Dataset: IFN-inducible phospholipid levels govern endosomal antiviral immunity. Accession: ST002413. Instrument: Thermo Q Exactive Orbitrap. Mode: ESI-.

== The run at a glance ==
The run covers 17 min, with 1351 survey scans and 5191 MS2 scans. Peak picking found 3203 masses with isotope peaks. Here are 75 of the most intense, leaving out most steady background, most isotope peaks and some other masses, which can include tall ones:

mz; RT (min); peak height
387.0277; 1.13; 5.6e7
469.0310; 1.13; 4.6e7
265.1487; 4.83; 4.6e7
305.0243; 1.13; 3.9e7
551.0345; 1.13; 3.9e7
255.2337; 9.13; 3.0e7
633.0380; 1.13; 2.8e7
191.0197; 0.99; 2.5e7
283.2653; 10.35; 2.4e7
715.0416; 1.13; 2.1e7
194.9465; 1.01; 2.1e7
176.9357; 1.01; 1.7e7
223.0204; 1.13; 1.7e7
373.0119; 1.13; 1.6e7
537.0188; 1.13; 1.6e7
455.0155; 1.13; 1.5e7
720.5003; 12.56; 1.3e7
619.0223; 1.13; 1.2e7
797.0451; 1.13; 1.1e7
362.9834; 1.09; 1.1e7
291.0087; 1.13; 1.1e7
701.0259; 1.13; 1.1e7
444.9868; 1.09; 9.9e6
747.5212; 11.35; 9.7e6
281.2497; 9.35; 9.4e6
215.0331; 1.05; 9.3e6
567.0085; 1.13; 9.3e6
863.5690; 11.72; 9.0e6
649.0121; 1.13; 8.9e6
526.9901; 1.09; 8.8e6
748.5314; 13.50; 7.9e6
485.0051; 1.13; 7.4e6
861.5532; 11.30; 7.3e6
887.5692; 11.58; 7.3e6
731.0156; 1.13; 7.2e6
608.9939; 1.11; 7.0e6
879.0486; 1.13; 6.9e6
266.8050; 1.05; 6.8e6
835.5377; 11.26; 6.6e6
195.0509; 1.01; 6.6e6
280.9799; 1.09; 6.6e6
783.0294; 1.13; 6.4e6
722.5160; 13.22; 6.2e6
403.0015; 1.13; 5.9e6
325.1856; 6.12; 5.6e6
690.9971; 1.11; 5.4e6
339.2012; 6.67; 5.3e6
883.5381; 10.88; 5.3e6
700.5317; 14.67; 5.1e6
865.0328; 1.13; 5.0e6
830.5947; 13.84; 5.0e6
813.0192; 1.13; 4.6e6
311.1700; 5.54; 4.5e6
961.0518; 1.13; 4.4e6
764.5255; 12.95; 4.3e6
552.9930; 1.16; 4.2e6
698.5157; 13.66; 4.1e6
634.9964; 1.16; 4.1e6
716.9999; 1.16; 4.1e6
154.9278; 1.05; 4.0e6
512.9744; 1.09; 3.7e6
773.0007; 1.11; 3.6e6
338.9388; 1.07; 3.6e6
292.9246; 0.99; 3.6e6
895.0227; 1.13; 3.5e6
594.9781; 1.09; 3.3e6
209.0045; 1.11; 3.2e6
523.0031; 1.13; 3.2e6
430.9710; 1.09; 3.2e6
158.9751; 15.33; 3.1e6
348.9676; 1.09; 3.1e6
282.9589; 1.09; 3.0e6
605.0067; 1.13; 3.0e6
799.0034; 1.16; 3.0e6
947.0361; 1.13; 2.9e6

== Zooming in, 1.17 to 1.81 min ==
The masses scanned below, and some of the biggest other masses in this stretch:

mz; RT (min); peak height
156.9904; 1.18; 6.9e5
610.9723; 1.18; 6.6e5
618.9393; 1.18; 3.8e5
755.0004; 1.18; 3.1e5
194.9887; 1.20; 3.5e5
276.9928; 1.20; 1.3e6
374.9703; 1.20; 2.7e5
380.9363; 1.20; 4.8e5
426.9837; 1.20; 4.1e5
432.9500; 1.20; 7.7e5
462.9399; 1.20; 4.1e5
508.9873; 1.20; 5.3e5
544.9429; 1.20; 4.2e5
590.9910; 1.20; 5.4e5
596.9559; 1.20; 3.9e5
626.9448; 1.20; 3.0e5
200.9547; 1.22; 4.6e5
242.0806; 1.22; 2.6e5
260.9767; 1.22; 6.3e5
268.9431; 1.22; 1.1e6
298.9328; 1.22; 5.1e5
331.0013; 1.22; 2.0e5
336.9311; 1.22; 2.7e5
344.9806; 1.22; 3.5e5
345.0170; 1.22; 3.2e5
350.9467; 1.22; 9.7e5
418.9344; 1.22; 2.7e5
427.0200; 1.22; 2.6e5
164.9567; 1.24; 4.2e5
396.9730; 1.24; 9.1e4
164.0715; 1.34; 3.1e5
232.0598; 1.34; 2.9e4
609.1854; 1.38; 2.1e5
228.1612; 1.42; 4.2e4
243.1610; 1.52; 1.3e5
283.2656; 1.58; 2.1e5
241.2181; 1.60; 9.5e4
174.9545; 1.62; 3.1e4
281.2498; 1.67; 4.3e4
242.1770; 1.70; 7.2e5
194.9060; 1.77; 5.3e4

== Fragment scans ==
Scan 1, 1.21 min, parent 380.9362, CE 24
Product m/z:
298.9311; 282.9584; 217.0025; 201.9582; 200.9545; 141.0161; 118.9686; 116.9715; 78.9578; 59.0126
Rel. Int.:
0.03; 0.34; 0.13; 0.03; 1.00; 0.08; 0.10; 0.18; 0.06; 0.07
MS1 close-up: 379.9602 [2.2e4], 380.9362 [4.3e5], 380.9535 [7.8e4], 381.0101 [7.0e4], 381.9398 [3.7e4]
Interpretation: Reads as inorganic or metal-containing ion.

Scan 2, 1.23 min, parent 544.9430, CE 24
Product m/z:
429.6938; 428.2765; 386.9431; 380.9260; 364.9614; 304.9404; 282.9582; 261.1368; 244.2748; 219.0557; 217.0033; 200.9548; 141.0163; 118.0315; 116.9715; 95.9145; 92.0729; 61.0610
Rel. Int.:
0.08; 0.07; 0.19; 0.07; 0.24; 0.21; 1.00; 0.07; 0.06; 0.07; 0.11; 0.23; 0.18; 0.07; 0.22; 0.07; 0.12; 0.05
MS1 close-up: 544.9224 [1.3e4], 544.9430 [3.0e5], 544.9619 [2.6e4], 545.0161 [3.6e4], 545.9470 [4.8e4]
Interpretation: Reads as inorganic or metal-containing ion.

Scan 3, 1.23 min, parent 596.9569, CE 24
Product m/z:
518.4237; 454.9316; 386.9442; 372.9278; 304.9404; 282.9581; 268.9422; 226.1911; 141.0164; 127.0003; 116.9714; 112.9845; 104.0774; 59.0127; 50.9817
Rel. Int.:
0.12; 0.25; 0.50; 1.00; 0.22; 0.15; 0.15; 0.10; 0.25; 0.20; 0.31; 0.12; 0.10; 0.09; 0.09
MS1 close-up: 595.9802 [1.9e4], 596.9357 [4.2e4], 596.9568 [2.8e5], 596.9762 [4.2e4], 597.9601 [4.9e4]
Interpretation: Reads as inorganic or metal-containing ion.

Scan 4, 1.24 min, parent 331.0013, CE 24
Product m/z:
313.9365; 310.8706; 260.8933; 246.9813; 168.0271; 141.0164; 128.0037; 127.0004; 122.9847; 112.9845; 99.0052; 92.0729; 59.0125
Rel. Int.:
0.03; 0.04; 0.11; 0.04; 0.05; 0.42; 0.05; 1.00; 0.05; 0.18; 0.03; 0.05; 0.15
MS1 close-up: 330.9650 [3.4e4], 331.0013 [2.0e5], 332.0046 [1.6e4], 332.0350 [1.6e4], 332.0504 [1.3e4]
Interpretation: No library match. Formula candidates: C14H7ClF3O4- 0.17.

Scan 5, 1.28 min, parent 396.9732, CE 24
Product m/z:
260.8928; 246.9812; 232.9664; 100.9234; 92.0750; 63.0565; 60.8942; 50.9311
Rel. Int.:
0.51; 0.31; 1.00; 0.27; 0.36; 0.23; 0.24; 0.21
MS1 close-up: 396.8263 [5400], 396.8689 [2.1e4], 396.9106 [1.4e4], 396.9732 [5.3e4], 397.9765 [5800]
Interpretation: Reads as inorganic or metal-containing ion.

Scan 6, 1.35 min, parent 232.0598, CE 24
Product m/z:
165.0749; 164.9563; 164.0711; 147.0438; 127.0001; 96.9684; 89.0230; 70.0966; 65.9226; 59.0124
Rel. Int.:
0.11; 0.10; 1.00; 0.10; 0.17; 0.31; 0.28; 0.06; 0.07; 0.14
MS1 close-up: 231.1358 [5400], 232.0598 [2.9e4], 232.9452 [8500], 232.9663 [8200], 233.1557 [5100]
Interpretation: [M-H+HCOONa]- of C9H11NO2; best candidate, uncertain: Phenylalanine, NC(Cc1ccccc1)C(=O)O. Another ion of the same compound would help confirm this.
Assigned peaks:
147.0438 C7H8NaO2- loss of C3H3NO2
164.0711 C9H10NO2- loss of CHNaO2

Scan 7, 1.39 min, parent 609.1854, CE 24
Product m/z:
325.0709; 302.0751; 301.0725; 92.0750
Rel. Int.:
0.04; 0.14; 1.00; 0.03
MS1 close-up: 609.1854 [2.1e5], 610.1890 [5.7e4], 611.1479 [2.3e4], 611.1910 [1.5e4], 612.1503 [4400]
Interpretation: [M-H]- of C28H34O15; probably Hesperidin, COc1ccc(C2CC(=O)c3c(O)cc(OC4OC(COC5OC(C)C(O)C(O)C5O)C(O)C(O)C4O)cc3O2)cc1O or a near isomer.
Chance of each structure for C28H34O15 [M-H]-:
Hesperidin, COc1ccc(C2CC(=O)c3c(O)cc(OC4OC(COC5OC(C)C(O)C(O)C5O)C(O)C(O)C4O)cc3O2)cc1O, p=0.21
Neohesperidin, COc1ccc(C2CC(=O)c3c(O)cc(OC4OC(CO)C(O)C(O)C4OC4OC(C)C(O)C(O)C4O)cc3O2)cc1O, p=0.04
other, p=0.75
Assigned peaks:
301.0725 C16H13O6-

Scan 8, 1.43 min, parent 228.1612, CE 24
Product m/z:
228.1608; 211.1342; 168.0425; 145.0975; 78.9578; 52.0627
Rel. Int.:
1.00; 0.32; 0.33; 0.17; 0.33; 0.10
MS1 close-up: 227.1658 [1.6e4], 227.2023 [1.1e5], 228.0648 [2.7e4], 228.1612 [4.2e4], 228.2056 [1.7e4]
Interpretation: Tentative composition C12H22NO3-. A better scan would help confirm this. The spectrum may be mixed.

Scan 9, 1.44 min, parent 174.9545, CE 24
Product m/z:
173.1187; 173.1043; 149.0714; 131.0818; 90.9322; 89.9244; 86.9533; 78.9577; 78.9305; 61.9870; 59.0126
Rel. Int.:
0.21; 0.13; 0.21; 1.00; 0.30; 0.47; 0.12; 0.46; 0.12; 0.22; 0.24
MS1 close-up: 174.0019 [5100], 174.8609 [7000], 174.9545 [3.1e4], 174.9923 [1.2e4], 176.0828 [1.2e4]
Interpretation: Reads as inorganic or metal-containing ion. A better scan would help confirm this. The spectrum may be mixed.

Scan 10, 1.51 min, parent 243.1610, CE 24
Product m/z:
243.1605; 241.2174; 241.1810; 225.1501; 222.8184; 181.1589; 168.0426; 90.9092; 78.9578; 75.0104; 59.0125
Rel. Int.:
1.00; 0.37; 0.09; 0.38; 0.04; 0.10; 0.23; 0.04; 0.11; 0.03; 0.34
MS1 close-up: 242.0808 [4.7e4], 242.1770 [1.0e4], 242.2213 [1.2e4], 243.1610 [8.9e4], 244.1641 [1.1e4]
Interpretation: Ion C13H23O4-, likely [M-H]- of C13H24O4; structure open.

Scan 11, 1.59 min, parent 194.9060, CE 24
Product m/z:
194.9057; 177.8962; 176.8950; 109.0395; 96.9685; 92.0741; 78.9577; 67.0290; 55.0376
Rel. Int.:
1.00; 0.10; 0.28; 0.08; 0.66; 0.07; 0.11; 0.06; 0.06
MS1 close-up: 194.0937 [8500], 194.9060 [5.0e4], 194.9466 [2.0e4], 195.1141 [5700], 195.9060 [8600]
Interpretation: Reads as inorganic or metal-containing ion.

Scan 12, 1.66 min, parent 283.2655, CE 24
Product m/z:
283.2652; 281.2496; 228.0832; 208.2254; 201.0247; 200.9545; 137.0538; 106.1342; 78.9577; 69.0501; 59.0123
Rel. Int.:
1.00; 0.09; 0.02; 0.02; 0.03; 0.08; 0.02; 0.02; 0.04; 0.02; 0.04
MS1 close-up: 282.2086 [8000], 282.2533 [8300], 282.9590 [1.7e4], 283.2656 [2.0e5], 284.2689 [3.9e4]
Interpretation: Ion C18H35O2-, likely [M-H]- of C18H36O2; structure open.

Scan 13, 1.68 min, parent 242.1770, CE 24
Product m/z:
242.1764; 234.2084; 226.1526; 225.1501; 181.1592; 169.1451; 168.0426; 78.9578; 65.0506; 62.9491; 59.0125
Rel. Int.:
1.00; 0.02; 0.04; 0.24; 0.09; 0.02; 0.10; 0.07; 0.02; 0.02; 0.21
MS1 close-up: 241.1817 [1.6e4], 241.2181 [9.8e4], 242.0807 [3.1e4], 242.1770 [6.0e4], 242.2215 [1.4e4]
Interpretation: The ion is C13H24NO3-. A better scan would help confirm this.

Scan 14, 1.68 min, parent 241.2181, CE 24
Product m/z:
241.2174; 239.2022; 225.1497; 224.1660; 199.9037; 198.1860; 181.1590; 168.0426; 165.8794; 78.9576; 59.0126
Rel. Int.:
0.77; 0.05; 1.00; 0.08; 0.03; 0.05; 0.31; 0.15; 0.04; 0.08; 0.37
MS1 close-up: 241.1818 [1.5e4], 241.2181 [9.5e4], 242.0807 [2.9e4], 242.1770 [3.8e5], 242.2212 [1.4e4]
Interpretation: Tentative composition C15H29O2-. A better scan would help confirm this.

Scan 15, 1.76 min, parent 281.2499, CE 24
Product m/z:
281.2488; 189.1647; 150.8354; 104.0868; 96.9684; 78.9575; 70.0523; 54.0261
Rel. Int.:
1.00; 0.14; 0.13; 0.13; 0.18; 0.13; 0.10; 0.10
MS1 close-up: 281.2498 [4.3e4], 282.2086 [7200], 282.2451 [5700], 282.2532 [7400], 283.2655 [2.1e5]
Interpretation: Tentative composition C18H33O2-.

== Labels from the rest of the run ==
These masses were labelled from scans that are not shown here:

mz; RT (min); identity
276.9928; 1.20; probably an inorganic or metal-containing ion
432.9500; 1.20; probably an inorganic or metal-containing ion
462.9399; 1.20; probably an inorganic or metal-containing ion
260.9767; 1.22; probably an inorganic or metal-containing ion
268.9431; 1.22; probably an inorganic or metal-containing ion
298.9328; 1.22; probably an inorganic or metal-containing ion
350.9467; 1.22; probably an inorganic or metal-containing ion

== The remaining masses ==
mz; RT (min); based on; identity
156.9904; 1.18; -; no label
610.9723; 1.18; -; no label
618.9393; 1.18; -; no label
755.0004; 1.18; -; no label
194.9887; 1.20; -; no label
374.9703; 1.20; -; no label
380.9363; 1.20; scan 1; probably an inorganic or metal-containing ion
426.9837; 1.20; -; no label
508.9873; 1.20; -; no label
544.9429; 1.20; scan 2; probably an inorganic or metal-containing ion
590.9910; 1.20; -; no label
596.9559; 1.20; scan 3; probably an inorganic or metal-containing ion
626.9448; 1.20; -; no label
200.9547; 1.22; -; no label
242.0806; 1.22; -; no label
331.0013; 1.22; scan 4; no label
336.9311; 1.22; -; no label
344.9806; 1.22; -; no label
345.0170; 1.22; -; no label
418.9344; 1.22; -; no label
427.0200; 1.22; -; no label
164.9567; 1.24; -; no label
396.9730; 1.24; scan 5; probably an inorganic or metal-containing ion
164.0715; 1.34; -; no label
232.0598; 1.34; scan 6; tentatively Phenylalanine, C9H11NO2 [M-H+HCOONa]-
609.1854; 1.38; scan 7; likely Hesperidin or an isomer, C28H34O15 [M-H]-
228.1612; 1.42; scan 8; tentatively C12H22NO3- (the spectrum may be mixed)
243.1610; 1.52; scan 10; probably C13H24O4 [M-H]-
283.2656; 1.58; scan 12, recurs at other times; probably C18H36O2 [M-H]- (perhaps background, or a peak's tail)
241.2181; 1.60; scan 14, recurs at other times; tentatively C15H29O2- (perhaps background, or a peak's tail)
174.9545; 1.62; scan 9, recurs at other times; probably an inorganic or metal-containing ion (perhaps background, or a peak's tail)
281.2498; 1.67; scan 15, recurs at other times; tentatively C18H33O2- (perhaps background, or a peak's tail)
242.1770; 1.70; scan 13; probably C13H24NO3-
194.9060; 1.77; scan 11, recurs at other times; probably an inorganic or metal-containing ion (perhaps background, or a peak's tail)